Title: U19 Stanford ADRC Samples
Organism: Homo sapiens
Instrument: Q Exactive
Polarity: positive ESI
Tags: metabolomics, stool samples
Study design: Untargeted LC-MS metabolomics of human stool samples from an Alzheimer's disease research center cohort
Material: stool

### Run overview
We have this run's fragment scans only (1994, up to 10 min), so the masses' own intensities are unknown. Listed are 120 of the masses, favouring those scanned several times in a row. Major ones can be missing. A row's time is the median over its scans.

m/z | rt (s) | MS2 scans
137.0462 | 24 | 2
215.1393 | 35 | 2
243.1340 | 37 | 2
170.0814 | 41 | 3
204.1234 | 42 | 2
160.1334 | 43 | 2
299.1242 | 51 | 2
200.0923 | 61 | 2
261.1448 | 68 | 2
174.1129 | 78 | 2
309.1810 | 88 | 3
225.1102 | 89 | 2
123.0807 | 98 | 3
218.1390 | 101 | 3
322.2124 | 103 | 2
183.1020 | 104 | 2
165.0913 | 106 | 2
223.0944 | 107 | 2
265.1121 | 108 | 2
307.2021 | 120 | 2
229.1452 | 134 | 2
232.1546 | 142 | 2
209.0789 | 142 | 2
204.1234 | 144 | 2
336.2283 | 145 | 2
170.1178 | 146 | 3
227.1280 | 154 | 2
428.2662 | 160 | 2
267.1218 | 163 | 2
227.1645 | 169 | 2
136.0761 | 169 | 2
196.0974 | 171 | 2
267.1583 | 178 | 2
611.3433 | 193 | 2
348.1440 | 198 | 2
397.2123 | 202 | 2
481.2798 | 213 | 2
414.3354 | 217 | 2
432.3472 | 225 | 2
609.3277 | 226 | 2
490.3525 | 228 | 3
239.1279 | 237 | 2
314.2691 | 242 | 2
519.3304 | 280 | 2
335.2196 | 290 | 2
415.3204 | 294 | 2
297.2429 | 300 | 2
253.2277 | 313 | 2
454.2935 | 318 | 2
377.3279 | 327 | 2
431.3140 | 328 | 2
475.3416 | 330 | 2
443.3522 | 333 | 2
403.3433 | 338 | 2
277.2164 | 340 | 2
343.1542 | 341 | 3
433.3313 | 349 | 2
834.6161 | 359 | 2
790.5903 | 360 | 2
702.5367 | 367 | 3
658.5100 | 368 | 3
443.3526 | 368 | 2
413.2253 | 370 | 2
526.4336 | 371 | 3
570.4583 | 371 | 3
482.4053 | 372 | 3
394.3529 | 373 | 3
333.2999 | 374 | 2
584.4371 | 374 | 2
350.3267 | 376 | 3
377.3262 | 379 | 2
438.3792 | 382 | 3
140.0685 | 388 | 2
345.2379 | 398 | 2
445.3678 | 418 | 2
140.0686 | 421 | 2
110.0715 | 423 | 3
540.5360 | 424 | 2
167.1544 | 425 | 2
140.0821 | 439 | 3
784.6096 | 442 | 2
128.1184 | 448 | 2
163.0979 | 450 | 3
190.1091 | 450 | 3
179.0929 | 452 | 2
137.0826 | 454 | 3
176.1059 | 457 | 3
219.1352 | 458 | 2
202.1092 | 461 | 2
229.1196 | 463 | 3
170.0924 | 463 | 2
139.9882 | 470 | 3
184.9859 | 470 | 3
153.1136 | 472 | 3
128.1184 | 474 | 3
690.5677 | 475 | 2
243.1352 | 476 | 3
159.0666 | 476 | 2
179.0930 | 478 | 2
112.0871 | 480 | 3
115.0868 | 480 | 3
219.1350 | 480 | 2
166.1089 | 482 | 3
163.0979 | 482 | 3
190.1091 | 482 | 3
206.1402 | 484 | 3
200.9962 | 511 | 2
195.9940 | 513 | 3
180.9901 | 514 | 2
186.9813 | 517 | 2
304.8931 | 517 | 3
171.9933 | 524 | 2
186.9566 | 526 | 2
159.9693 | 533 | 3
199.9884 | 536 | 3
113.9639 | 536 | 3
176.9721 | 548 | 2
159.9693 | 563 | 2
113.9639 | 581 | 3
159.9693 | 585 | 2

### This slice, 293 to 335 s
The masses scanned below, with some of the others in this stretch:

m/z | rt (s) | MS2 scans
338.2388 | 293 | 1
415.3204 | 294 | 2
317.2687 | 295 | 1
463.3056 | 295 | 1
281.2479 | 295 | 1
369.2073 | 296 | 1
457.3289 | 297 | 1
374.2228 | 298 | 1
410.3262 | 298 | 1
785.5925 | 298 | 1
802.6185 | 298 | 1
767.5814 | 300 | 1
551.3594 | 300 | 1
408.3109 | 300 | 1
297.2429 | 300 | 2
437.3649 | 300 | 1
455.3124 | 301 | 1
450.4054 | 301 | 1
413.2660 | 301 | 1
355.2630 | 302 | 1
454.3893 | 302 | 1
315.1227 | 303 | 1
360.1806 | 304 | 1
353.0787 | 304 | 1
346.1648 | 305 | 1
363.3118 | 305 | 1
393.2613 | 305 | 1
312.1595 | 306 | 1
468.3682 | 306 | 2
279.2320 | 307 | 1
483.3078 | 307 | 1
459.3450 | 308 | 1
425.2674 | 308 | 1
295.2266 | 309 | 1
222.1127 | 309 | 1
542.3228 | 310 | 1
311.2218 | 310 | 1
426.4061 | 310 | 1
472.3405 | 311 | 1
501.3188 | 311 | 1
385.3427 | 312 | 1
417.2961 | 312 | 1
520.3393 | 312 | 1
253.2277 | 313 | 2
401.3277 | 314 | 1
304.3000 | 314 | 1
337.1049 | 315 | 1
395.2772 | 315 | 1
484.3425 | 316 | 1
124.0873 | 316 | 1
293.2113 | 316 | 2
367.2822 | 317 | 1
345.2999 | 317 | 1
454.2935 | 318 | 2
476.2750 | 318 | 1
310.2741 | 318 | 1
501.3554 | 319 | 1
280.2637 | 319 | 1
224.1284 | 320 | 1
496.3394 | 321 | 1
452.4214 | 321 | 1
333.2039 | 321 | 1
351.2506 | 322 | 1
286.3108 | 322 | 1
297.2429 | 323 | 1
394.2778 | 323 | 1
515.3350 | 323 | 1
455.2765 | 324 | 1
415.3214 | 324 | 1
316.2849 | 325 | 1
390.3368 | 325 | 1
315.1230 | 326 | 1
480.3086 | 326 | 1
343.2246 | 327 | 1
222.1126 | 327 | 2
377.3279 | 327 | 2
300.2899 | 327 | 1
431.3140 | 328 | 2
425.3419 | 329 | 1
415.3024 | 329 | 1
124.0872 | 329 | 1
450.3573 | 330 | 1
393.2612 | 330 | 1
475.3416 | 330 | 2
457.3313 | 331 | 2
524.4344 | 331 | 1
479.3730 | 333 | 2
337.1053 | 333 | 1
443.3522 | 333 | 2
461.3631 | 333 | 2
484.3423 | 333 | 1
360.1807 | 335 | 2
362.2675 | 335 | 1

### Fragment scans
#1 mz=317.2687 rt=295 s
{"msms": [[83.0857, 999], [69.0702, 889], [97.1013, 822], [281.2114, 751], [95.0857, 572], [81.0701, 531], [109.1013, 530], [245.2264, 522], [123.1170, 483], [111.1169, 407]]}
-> [M+H]+ of C18H36O4; probably 9,10-Dihydroxystearic acid, CCCCCCCCC(O)C(O)CCCCCCCC(=O)O or a near isomer. Likely class: Fatty Acyls.
Assigned peaks: 69.0702 = C5H9+ | 81.0701 = C6H9+ | 83.0857 = C6H11+ | 95.0857 = C7H11+ | 97.1013 = C7H13+ | 109.1013 = C8H13+ | 111.1169 = C8H15+ | 123.1170 = C9H15+ | 245.2264 = C18H29+

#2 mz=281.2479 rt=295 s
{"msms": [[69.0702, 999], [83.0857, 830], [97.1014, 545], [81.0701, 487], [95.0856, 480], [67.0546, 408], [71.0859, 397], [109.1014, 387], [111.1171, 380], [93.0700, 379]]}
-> Ion formula C18H33O2+; adduct and structure open. This ion alone may not settle the call.
Assigned peaks: 67.0546 = C5H7+ | 69.0702 = C5H9+ | 71.0859 = C5H11+ | 81.0701 = C6H9+ | 83.0857 = C6H11+ | 93.0700 = C7H9+ | 95.0856 = C7H11+ | 97.1014 = C7H13+ | 109.1014 = C8H13+ | 111.1171 = C8H15+

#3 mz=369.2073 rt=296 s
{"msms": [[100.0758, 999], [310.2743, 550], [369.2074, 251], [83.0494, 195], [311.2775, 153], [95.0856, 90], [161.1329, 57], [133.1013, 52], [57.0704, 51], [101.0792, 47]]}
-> Fragments with one fitting formula: 161.1329 C12H17+, 133.1013 C10H13+, 100.0758 C5H10NO+, 95.0856 C7H11+, 83.0494 C5H7O+, 57.0704 C4H9+. No formula scored well. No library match.

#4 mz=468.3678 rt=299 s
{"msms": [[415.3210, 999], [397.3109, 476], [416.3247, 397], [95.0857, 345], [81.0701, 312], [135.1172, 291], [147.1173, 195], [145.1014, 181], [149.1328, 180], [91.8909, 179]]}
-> [M+NH4]+ of C27H46O5, probably trihydroxycholestanoic acid, CC(CCCC(C)C1CCC2C3C(O)CC4CC(O)CCC4(C)C3CC(O)C12C)C(=O)O. Likely class: Steroids and steroid derivatives.
Assigned peaks: 81.0701 = C6H9+ | 95.0857 = C7H11+ | 135.1172 = C10H15+ | 145.1014 = C11H13+ | 147.1173 = C11H15+ | 149.1328 = C11H17+ | 397.3109 = C27H41O2+ | 415.3210 = C27H43O3+
Ranked candidates for C27H46O5 [M+NH4]+: trihydroxycholestanoic acid, CC(CCCC(C)C1CCC2C3C(O)CC4CC(O)CCC4(C)C3CC(O)C12C)C(=O)O 72% | CC(CCCC(C)C1CC(O)C2C3C(O)CC4CC(O)CCC4(C)C3CCC12C)C(=O)O 3% | other 25%

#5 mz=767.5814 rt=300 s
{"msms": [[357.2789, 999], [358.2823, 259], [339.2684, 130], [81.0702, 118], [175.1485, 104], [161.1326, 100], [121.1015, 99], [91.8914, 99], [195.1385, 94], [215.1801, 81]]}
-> Tentatively CC(CCC(=O)OC1CCC2(C)C(CCC3C2CC(O)C2(C)C(C(C)CCC(=O)O)CCC32)C1)C1CCC2C3CCC4CC(O)CCC4(C)C3CC(O)C12C or a related isomer (C48H78O7, [M+H]+). Likely class: Steroids and steroid derivatives.
Assigned peaks: 81.0702 = C6H9+ | 121.1015 = C9H13+ | 161.1326 = C12H17+ | 175.1485 = C13H19+ | 195.1385 = C12H19O2+ | 215.1801 = C16H23+ | 339.2684 = C24H35O+ | 357.2789 = C24H37O2+

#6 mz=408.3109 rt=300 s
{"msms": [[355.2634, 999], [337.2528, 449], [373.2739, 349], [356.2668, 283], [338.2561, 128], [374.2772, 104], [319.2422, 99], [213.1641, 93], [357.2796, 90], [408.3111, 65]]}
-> Tentatively 7alpha-hydroxy-3-oxo-5beta-cholan-24-oate, CC(CCC(=O)O)C1CCC2C3C(O)CC4CC(=O)CCC4(C)C3CCC12C or a related isomer (C24H38O4, [M+NH4]+). Likely class: Steroids and steroid derivatives.
Assigned peaks: 213.1641 = C16H21+ | 319.2422 = C24H31+ | 337.2528 = C24H33O+ | 355.2634 = C24H35O2+ | 373.2739 = C24H37O3+ | 408.3111 = C24H42NO4+ precursor
Ranked candidates for C24H38O4 [M+NH4]+: 7alpha-hydroxy-3-oxo-5beta-cholan-24-oate, CC(CCC(=O)O)C1CCC2C3C(O)CC4CC(=O)CCC4(C)C3CCC12C 42% | 12alpha-hydroxy-3-oxo-5beta-cholan-24-oate, CC(CCC(=O)O)C1CCC2C3CCC4CC(=O)CCC4(C)C3CC(O)C12C 24% | 3beta-Hydroxy-11-oxo-5beta-cholan-24-oic Acid, CC(CCC(=O)O)C1CCC2C3CCC4CC(O)CCC4(C)C3C(=O)CC12C 6% | CC(CCC(=O)O)C1CCC2C3CC(=O)C4CC(O)CCC4(C)C3CCC12C 5% | other 23%

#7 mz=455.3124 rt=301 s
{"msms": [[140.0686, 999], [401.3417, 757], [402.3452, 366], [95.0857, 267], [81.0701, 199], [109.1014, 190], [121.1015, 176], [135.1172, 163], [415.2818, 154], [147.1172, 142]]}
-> Best ion formula, uncertain: C27H44NaO4+. This scan alone may not settle the call. Some main peaks are unassigned, so the spectrum may be mixed.

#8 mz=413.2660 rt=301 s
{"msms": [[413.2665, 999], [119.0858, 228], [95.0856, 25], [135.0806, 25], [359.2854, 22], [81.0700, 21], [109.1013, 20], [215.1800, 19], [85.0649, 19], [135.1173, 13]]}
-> Elutes with scan 6, and together they fit one molecule, C24H38O4, as [M+NH4]+ there and [M+Na]+ here. So this ion is probably C24H38NaO4+.
Assigned peaks: 81.0700 = C6H9+ | 85.0649 = C5H9O+ | 95.0856 = C7H11+ | 109.1013 = C8H13+ | 119.0858 = C9H11+ | 135.0806 = C9H11O+ | 135.1173 = C10H15+ | 215.1800 = C16H23+ | 413.2665 = C24H38NaO4+ precursor
Ranked candidates for C24H38O4 [M+Na]+: Apocholic acid, CC(CCC(=O)O)C1CCC2=C3CCC4CC(O)CCC4(C)C3CC(O)C21C 21% | 7alpha-hydroxy-3-oxo-5beta-cholan-24-oate, CC(CCC(=O)O)C1CCC2C3C(O)CC4CC(=O)CCC4(C)C3CCC12C 18% | CC(CCC(=O)O)C1CCC2C3CC(=O)C4CC(O)CCC4(C)C3CCC12C 13% | 3beta-Hydroxy-11-oxo-5beta-cholan-24-oic Acid, CC(CCC(=O)O)C1CCC2C3CCC4CC(O)CCC4(C)C3C(=O)CC12C 5% | other 43%

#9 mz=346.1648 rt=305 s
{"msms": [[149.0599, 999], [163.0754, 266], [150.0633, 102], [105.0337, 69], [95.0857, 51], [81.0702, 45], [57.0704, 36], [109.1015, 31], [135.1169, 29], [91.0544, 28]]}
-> Likely formula C19H20O5 ([M+NH4]+, ion C19H24NO5+).
Assigned peaks: 81.0702 = C6H9+ | 95.0857 = C7H11+ | 105.0337 = C7H5O+ | 149.0599 = C9H9O2+ | 163.0754 = C10H11O2+
Ranked candidates for C19H20O5 [M+NH4]+: 3-(2-benzoyloxyethoxy)propyl benzoate, O=C(OCCCOCCOC(=O)c1ccccc1)c1ccccc1 29% | 2-(2-benzoyloxypropoxy)ethyl benzoate, CC(COCCOC(=O)c1ccccc1)OC(=O)c1ccccc1 20% | 2-(1-benzoyloxypropan-2-yloxy)ethyl benzoate, CC(COC(=O)c1ccccc1)OCCOC(=O)c1ccccc1 6% | other 45%

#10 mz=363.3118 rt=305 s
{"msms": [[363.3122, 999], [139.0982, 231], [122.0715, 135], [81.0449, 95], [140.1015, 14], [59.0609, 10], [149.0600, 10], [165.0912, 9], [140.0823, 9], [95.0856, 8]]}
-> Candidate ion formulas, none certain: C21H39N4O+, score 0.71. If right, neutral C21H38N4O, [M+H]+. Under C21H39N4O+: peaks explained: 139.0982 C6H11N4+, 122.0715 C6H8N3+, 81.0449 C4H5N2+, 59.0609 C2H7N2+. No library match.

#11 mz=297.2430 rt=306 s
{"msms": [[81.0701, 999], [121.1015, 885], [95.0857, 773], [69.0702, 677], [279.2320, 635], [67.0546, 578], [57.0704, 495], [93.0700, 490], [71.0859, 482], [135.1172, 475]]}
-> Ion formula C18H33O3+; adduct and structure open.
Assigned peaks: 57.0704 = C4H9+ | 67.0546 = C5H7+ | 69.0702 = C5H9+ | 71.0859 = C5H11+ | 81.0701 = C6H9+ | 93.0700 = C7H9+ | 95.0857 = C7H11+ | 121.1015 = C9H13+ | 135.1172 = C10H15+ | 279.2320 = C18H31O2+

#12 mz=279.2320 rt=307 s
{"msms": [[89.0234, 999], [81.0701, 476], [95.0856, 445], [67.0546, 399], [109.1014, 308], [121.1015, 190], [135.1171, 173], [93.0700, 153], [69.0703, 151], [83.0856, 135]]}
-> Ion formula C18H31O2+; adduct and structure open.
Assigned peaks: 67.0546 = C5H7+ | 69.0703 = C5H9+ | 81.0701 = C6H9+ | 83.0856 = C6H11+ | 93.0700 = C7H9+ | 95.0856 = C7H11+ | 109.1014 = C8H13+ | 121.1015 = C9H13+ | 135.1171 = C10H15+

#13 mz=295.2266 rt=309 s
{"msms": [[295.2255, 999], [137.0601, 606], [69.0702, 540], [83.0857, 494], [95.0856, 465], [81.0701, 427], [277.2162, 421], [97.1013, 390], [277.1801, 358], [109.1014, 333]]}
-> Ion formula C18H31O3+; adduct and structure open.
Assigned peaks: 69.0702 = C5H9+ | 81.0701 = C6H9+ | 83.0857 = C6H11+ | 95.0856 = C7H11+ | 97.1013 = C7H13+ | 109.1014 = C8H13+ | 137.0601 = C8H9O2+ | 277.2162 = C18H29O2+ | 295.2255 = C18H31O3+ precursor

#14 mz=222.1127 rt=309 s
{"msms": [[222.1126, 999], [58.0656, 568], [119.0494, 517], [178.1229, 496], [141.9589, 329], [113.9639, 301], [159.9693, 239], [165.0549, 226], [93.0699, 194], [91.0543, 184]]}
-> Ion formula C12H16NO3+; adduct and structure open.
Assigned peaks: 58.0656 = C3H8N+ | 91.0543 = C7H7+ | 93.0699 = C7H9+ | 119.0494 = C8H7O+ | 165.0549 = C9H9O3+ | 178.1229 = C11H16NO+ | 222.1126 = C12H16NO3+ precursor

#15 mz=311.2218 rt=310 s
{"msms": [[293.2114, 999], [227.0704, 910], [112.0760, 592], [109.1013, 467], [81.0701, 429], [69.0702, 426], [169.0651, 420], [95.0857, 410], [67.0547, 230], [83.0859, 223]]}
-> Mass differences fit H2O to 293.2114. Fragments with one fitting formula: 109.1013 C8H13+, 95.0857 C7H11+, 83.0859 C6H11+, 81.0701 C6H9+, 69.0702 C5H9+, 67.0547 C5H7+. No formula scored well. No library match.

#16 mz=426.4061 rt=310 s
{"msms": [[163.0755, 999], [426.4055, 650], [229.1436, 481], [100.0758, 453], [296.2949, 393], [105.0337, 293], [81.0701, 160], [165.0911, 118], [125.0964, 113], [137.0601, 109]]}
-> Fragments with one fitting formula: 137.0601 C8H9O2+, 125.0964 C8H13O+, 100.0758 C5H10NO+, 81.0701 C6H9+. No formula scored well. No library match.

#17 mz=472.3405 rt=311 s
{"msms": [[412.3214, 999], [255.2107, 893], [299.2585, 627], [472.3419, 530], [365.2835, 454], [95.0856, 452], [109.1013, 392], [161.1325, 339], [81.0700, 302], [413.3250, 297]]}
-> Ion formula C29H46NO4+; adduct and structure open.
Assigned peaks: 81.0700 = C6H9+ | 95.0856 = C7H11+ | 109.1013 = C8H13+ | 161.1325 = C12H17+ | 255.2107 = C19H27+ | 299.2585 = C18H35O3+ | 365.2835 = C26H37O+ | 412.3214 = C27H42NO2+ | 472.3419 = C29H46NO4+ precursor

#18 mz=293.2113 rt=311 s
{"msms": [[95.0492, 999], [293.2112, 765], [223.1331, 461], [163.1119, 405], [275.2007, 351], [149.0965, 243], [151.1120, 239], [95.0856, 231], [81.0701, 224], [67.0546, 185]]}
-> Ion formula C18H29O3+; adduct and structure open.
Assigned peaks: 67.0546 = C5H7+ | 81.0701 = C6H9+ | 95.0492 = C6H7O+ | 95.0856 = C7H11+ | 149.0965 = C10H13O+ | 151.1120 = C10H15O+ | 163.1119 = C11H15O+ | 223.1331 = C13H19O3+ | 275.2007 = C18H27O2+ | 293.2112 = C18H29O3+ precursor

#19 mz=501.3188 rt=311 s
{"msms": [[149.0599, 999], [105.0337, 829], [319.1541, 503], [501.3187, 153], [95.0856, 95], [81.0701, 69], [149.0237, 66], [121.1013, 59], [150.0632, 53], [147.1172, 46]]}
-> Fragments with one fitting formula: 121.1013 C9H13+, 95.0856 C7H11+, 81.0701 C6H9+. No formula scored well. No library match.

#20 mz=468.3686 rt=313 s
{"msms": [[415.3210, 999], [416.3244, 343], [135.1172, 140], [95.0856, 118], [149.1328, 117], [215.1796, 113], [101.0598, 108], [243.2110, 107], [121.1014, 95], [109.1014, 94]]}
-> Likely formula C27H46O5 ([M+NH4]+, ion C27H50NO5+). Likely class: Steroids and steroid derivatives.
Assigned peaks: 95.0856 = C7H11+ | 101.0598 = C5H9O2+ | 109.1014 = C8H13+ | 121.1014 = C9H13+ | 135.1172 = C10H15+ | 149.1328 = C11H17+ | 215.1796 = C16H23+ | 243.2110 = C18H27+ | 415.3210 = C27H43O3+

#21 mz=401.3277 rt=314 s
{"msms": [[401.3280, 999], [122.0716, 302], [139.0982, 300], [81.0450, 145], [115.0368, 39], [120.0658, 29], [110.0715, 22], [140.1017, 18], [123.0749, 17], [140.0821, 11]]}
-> Candidate ion formulas, none certain: C24H41N4O+, score 0.51. If right, neutral C24H40N4O, [M+H]+. Under C24H41N4O+: fragment formulas: 139.0982 C6H11N4+, 122.0716 C6H8N3+, 110.0715 C5H8N3+, 81.0450 C4H5N2+. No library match.

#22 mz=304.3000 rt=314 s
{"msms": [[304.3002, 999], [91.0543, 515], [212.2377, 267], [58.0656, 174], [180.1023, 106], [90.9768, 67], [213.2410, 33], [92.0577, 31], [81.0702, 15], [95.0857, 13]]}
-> Benzododecinium, CCCCCCCCCCCC[N+](C)(C)Cc1ccccc1 or a close isomer (C21H38N, [M]+). Likely class: Benzene and substituted derivatives.
Assigned peaks: 58.0656 = C3H8N+ | 91.0543 = C7H7+ | 212.2377 = C14H30N+ | 304.3002 = C21H38N+ precursor

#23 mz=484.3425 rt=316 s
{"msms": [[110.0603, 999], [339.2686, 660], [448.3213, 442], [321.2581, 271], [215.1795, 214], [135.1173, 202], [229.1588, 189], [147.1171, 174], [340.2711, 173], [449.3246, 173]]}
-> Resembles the [M+H]+ spectrum of Phe-HDCA (CC(CCC(=O)NC(Cc1ccccc1)C(=O)O)C1CCC2C3CC(O)C4CC(O)CCC4(C)C3CCC12C, m/z 540.3684); the precursor differs by -C3H4O. So [M+H]+ of C30H45NO4. The scaffold is a hypothesis.
Assigned peaks: 110.0603 = C6H8NO+ | 135.1173 = C10H15+ | 147.1171 = C11H15+ | 215.1795 = C16H23+ | 229.1588 = C16H21O+ | 321.2581 = C24H33+ | 339.2686 = C24H35O+ | 448.3213 = C30H42NO2+

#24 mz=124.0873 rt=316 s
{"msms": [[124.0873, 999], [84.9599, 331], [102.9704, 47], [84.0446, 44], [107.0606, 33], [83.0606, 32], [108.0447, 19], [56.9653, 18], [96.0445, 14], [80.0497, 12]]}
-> Best ion formula, uncertain: C6H10N3+. The call may need more than this one scan.

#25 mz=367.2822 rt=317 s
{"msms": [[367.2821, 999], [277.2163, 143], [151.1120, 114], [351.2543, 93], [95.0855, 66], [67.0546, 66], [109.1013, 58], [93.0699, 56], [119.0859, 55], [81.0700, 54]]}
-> Fragments with one fitting formula: 151.1120 C10H15O+, 119.0859 C9H11+, 109.1013 C8H13+, 95.0855 C7H11+, 93.0699 C7H9+, 81.0700 C6H9+, 67.0546 C5H7+. No formula scored well. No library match.

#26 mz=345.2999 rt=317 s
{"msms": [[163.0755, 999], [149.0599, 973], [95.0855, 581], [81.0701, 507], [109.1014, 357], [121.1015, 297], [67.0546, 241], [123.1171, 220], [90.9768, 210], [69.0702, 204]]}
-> Best ion formula, uncertain: C20H41O4+.
Assigned peaks: 67.0546 = C5H7+ | 69.0702 = C5H9+ | 81.0701 = C6H9+ | 95.0855 = C7H11+ | 109.1014 = C8H13+ | 121.1015 = C9H13+ | 123.1171 = C9H15+

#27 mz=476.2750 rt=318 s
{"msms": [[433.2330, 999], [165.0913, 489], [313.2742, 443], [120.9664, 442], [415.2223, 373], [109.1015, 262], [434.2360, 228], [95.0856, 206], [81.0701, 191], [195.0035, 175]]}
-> Likely the lipid LPE 16:0 (C21H44NO7P, [M+Na]+).
Assigned peaks: 81.0701 = C6H9+ | 95.0856 = C7H11+ | 109.1015 = C8H13+ | 165.0913 = C10H13O2+ | 195.0035 = C3H9NaO6P+ | 313.2742 = C19H37O3+ | 415.2223 = C19H37NaO6P+ | 433.2330 = C19H39NaO7P+

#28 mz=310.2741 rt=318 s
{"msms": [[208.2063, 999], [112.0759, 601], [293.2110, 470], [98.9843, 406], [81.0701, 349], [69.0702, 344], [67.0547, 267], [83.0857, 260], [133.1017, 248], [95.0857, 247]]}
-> Ion formula C19H36NO2+; adduct and structure open.
Assigned peaks: 67.0547 = C5H7+ | 69.0702 = C5H9+ | 81.0701 = C6H9+ | 83.0857 = C6H11+ | 95.0857 = C7H11+ | 133.1017 = C10H13+ | 208.2063 = C14H26N+

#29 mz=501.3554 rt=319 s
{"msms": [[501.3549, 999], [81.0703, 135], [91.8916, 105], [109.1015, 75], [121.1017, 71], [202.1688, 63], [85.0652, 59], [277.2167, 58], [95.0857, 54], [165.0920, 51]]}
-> Likely formula C29H50O5 ([M+Na]+, ion C29H50NaO5+). Likely class: Prenol lipids. This ion alone may not settle the call.
Assigned peaks: 81.0703 = C6H9+ | 85.0652 = C5H9O+ | 95.0857 = C7H11+ | 109.1015 = C8H13+ | 121.1017 = C9H13+ | 165.0920 = C10H13O2+ | 277.2167 = C18H29O2+ | 501.3549 = C29H50NaO5+ precursor

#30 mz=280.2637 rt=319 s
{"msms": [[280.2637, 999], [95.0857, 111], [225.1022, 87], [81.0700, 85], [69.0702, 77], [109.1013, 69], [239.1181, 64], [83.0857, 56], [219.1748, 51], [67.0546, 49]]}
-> Ion formula C18H34NO+; adduct and structure open.
Assigned peaks: 67.0546 = C5H7+ | 69.0702 = C5H9+ | 81.0700 = C6H9+ | 83.0857 = C6H11+ | 95.0857 = C7H11+ | 109.1013 = C8H13+ | 280.2637 = C18H34NO+ precursor

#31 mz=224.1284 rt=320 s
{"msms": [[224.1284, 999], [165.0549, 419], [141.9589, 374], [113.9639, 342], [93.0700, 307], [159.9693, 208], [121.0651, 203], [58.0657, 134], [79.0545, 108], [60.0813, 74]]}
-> Ion formula C12H18NO3+; adduct and structure open.
Assigned peaks: 58.0657 = C3H8N+ | 60.0813 = C3H10N+ | 79.0545 = C6H7+ | 93.0700 = C7H9+ | 121.0651 = C8H9O+ | 165.0549 = C9H9O3+ | 224.1284 = C12H18NO3+ precursor

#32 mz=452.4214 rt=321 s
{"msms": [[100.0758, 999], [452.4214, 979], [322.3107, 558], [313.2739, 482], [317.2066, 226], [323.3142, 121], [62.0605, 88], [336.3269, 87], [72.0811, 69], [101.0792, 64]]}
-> Best formula C27H53N3O2 as [M+H]+; not identified further.
Assigned peaks: 62.0605 = C2H8NO+ | 72.0811 = C4H10N+ | 100.0758 = C5H10NO+ | 322.3107 = C21H40NO+ | 336.3269 = C22H42NO+ | 452.4214 = C27H54N3O2+ precursor

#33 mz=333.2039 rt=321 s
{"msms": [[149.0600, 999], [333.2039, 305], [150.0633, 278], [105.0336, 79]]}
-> Ion formula C18H30NaO4+; adduct and structure open. This ion alone may not settle the call.
Assigned peaks: 105.0336 = C7H5O+ | 149.0600 = C9H9O2+ | 333.2039 = C18H30NaO4+ precursor

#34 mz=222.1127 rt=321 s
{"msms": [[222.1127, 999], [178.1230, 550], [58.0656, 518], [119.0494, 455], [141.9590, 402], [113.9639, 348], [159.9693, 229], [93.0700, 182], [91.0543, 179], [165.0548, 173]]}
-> Ion formula C12H16NO3+; adduct and structure open.
Assigned peaks: 58.0656 = C3H8N+ | 91.0543 = C7H7+ | 93.0700 = C7H9+ | 119.0494 = C8H7O+ | 165.0548 = C9H9O3+ | 178.1230 = C11H16NO+ | 222.1127 = C12H16NO3+ precursor

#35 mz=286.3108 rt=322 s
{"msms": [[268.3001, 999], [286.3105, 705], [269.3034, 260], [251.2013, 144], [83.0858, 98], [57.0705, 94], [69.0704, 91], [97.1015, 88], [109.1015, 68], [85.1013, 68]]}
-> Likely formula C18H39NO ([M+H]+, ion C18H40NO+).
Assigned peaks: 57.0705 = C4H9+ | 69.0704 = C5H9+ | 83.0858 = C6H11+ | 85.1013 = C6H13+ | 97.1015 = C7H13+ | 109.1015 = C8H13+ | 268.3001 = C18H38N+ | 286.3105 = C18H40NO+ precursor
Ranked candidates for C18H39NO [M+H]+: 18-aminooctadecan-9-ol, CCCCCCCCC(O)CCCCCCCCCN 7% | 1-aminooctadecan-9-ol, CCCCCCCCCC(O)CCCCCCCCN 4% | 1-aminooctadecan-7-ol, CCCCCCCCCCCC(O)CCCCCCN 4% | other 85%

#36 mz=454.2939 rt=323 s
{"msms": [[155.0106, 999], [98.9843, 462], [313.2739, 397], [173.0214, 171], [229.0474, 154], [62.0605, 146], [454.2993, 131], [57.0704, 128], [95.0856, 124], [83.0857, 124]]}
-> Appears at about the same time as scan 27, and the two masses fit one molecule, C21H44NO7P, as [M+Na]+ there and [M+H]+ here. LPE 16:0, C21H44NO7P, [M+H]+; lysophosphatidylethanolamine by its class-specific fragments.
Assigned peaks: 57.0704 = C4H9+ | 62.0605 = C2H8NO+ | 83.0857 = C6H11+ | 95.0856 = C7H11+ | 98.9843 = H4O4P+ | 155.0106 = C3H8O5P+ | 173.0214 = C3H10O6P+ | 229.0474 = C6H14O7P+ | 313.2739 = C19H37O3+

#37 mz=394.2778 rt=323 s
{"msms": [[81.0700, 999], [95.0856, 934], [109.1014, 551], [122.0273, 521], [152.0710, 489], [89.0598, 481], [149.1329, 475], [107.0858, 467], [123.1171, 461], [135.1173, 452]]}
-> Tentatively S-geranylgeranyl-cysteine, CC(C)=CCCC(C)=CCCC(C)=CCCC(C)=CCSCC(N)C(=O)O (C23H39NO2S, [M+H]+). Likely class: Prenol lipids.
Assigned peaks: 81.0700 = C6H9+ | 95.0856 = C7H11+ | 107.0858 = C8H11+ | 109.1014 = C8H13+ | 122.0273 = C3H8NO2S+ | 123.1171 = C9H15+ | 135.1173 = C10H15+ | 149.1329 = C11H17+ | 152.0710 = C8H10NO2+
Ranked candidates for C23H39NO2S [M+H]+: S-geranylgeranyl-cysteine, CC(C)=CCCC(C)=CCCC(C)=CCCC(C)=CCSCC(N)C(=O)O 54% | CC(C)=CCCC(C)=CCC(C=C(C)CCC=C(C)C)SCC(N)C(=O)O 6% | CC(C)=CCCC(C)=CCCC(C)=CCCC(C)=CCNC(CS)C(=O)O 5% | CC(C)=CCCC(C)=CCCC(C)=CCCC(C)=CCOC(=O)C(N)CS 3% | other 32%

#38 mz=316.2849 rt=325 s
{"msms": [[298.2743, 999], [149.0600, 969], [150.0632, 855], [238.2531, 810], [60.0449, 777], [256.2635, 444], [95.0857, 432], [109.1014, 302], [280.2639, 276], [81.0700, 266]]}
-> Likely the lipid Cer 18:0;O2 (C18H37NO3, [M+H]+).
Assigned peaks: 60.0449 = C2H6NO+ | 81.0700 = C6H9+ | 95.0857 = C7H11+ | 109.1014 = C8H13+ | 238.2531 = C16H32N+ | 256.2635 = C16H34NO+ | 280.2639 = C18H34NO+ | 298.2743 = C18H36NO2+

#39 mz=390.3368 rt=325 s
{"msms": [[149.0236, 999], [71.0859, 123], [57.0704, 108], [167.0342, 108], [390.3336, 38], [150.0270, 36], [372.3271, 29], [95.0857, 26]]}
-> Fragments with one fitting formula: 71.0859 C5H11+, 57.0704 C4H9+. No formula scored well. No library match.

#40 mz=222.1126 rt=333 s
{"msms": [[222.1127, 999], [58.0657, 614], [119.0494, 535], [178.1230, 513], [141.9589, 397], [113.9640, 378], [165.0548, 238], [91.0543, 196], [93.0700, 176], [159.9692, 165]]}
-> Ion formula C12H16NO3+; adduct and structure open.
Assigned peaks: 58.0657 = C3H8N+ | 91.0543 = C7H7+ | 93.0700 = C7H9+ | 119.0494 = C8H7O+ | 165.0548 = C9H9O3+ | 178.1230 = C11H16NO+ | 222.1127 = C12H16NO3+ precursor

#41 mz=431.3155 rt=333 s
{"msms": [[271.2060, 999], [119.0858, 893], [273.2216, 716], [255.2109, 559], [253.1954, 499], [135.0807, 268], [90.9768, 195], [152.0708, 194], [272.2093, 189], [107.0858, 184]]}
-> Ion formula C27H43O4+; adduct and structure open. Likely class: Steroids and steroid derivatives.
Assigned peaks: 107.0858 = C8H11+ | 119.0858 = C9H11+ | 135.0807 = C9H11O+ | 253.1954 = C19H25+ | 255.2109 = C19H27+ | 271.2060 = C19H27O+ | 273.2216 = C19H29O+

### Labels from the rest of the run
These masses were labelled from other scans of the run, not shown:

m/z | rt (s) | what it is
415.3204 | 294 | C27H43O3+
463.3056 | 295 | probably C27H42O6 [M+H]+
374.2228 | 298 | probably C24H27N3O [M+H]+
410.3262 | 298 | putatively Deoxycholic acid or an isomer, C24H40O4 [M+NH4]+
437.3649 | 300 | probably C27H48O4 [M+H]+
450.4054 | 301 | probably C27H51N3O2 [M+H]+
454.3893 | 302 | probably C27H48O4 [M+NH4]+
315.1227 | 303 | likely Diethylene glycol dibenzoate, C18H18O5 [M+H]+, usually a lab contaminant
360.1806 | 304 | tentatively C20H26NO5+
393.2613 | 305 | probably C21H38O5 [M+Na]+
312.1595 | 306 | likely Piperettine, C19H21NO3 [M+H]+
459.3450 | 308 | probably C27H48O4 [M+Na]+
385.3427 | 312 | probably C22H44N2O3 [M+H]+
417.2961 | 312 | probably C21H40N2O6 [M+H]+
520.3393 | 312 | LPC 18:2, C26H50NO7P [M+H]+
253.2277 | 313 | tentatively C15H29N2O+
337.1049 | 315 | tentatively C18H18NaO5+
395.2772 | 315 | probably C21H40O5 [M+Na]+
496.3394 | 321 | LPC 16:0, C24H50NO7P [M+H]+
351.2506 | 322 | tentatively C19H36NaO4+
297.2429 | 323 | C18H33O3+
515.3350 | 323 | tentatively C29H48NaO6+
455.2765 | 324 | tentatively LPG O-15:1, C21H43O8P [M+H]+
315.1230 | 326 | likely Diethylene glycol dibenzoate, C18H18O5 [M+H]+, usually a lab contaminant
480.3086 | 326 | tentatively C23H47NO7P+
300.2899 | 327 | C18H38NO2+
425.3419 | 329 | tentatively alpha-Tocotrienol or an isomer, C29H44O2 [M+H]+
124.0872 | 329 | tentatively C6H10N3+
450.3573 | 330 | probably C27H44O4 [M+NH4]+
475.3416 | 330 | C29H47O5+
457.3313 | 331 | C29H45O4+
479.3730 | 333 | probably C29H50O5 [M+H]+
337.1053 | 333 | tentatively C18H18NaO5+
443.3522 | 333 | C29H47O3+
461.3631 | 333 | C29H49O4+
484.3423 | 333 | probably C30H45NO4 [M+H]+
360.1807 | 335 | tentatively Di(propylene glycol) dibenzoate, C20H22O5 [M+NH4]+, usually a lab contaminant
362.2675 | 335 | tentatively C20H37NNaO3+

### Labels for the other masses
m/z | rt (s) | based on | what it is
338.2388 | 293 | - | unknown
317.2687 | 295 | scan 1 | likely 9,10-Dihydroxystearic acid or an isomer, C18H36O4 [M+H]+
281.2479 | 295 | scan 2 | probably C18H33O2+
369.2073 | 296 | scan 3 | unknown
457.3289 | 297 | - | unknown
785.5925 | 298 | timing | probably [2M+H]+ of the molecule that gives 410.3262 (putatively Deoxycholic acid or an isomer)
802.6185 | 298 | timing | probably [2M+NH4]+ of the molecule that gives 410.3262 (putatively Deoxycholic acid or an isomer)
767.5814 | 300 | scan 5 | tentatively CC(CCC(=O)OC1CCC2(C)C(CCC3C2CC(O)C2(C)C(C(C)CCC(=O)O)CCC32)C1)C1CCC2C3CCC4CC(O)CCC4(C)C3CC(O)C12C or an isomer, C48H78O7 [M+H]+
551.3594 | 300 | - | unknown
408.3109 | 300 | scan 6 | tentatively 7alpha-hydroxy-3-oxo-5beta-cholan-24-oate or an isomer, C24H38O4 [M+NH4]+
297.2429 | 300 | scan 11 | C18H33O3+
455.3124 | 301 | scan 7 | tentatively C27H44NaO4+ (the spectrum may be mixed)
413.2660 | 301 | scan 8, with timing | probably [M+Na]+ of the molecule that gives 408.3109 (tentatively 7alpha-hydroxy-3-oxo-5beta-cholan-24-oate or an isomer)
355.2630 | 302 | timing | probably [M+H-2H2O]+ of the molecule that gives 408.3109 (tentatively 7alpha-hydroxy-3-oxo-5beta-cholan-24-oate or an isomer)
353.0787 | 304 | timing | probably [M+K]+ of the molecule that gives 315.1227 (likely Diethylene glycol dibenzoate), usually a lab contaminant
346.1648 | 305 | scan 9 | probably C19H20O5 [M+NH4]+
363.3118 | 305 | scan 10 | unknown
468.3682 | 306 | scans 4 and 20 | likely trihydroxycholestanoic acid, C27H46O5 [M+NH4]+
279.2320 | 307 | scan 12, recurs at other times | C18H31O2+ (perhaps background, or a peak's tail)
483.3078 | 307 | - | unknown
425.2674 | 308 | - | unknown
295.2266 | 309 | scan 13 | C18H31O3+
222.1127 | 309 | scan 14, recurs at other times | C12H16NO3+ (perhaps background, or a peak's tail)
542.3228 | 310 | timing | probably [M+Na]+ of the molecule that gives 520.3393 (LPC 18:2)
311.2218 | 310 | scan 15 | unknown
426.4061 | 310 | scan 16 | unknown
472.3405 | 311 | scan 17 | C29H46NO4+
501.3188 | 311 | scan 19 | unknown
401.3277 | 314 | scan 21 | unknown
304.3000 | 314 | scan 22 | Benzododecinium or an isomer, C21H38N [M]+, usually a lab contaminant
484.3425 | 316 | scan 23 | probably C30H45NO4 [M+H]+
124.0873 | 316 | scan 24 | tentatively C6H10N3+
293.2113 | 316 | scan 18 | C18H29O3+
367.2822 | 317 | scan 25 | unknown
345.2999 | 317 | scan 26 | tentatively C20H41O4+
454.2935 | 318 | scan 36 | LPE 16:0, C21H44NO7P [M+H]+
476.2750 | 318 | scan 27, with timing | probably [M+Na]+ of the molecule that gives 454.2935 (LPE 16:0)
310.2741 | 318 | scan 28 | C19H36NO2+
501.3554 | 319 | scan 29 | probably C29H50O5 [M+Na]+
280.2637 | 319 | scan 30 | C18H34NO+
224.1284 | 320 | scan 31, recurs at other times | C12H18NO3+ (perhaps background, or a peak's tail)
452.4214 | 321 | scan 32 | probably C27H53N3O2 [M+H]+
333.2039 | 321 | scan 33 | probably C18H30NaO4+
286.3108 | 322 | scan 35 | probably C18H39NO [M+H]+
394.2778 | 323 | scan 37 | tentatively S-geranylgeranyl-cysteine, C23H39NO2S [M+H]+
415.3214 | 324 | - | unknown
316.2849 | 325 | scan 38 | likely Cer 18:0;O2, C18H37NO3 [M+H]+
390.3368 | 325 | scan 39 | unknown
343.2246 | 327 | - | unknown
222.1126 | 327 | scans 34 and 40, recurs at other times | C12H16NO3+ (perhaps background, or a peak's tail)
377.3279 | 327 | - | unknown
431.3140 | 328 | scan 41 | C27H43O4+
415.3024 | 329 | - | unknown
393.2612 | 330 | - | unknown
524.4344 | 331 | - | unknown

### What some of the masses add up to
- At 298 s, 3 masses probably come from one molecule, putatively Deoxycholic acid or an isomer (C24H40O4): 410.3262 [M+NH4]+, 785.5925 [2M+H]+ and 802.6185 [2M+NH4]+.
- At 300 s, 3 masses probably come from one molecule, tentatively 7alpha-hydroxy-3-oxo-5beta-cholan-24-oate or an isomer (C24H38O4): 408.3109 [M+NH4]+, 413.2660 [M+Na]+ and 355.2630 [M+H-2H2O]+.
- At 303 s, 2 masses probably come from one molecule, likely Diethylene glycol dibenzoate (C18H18O5), usually a lab contaminant: 315.1227 [M+H]+ and 353.0787 [M+K]+.
- At 312 s, 2 masses probably come from one molecule, LPC 18:2 (C26H50NO7P): 520.3393 [M+H]+ and 542.3228 [M+Na]+.
- At 318 s, 2 masses probably come from one molecule, LPE 16:0 (C21H44NO7P): 454.2935 [M+H]+ and 476.2750 [M+Na]+.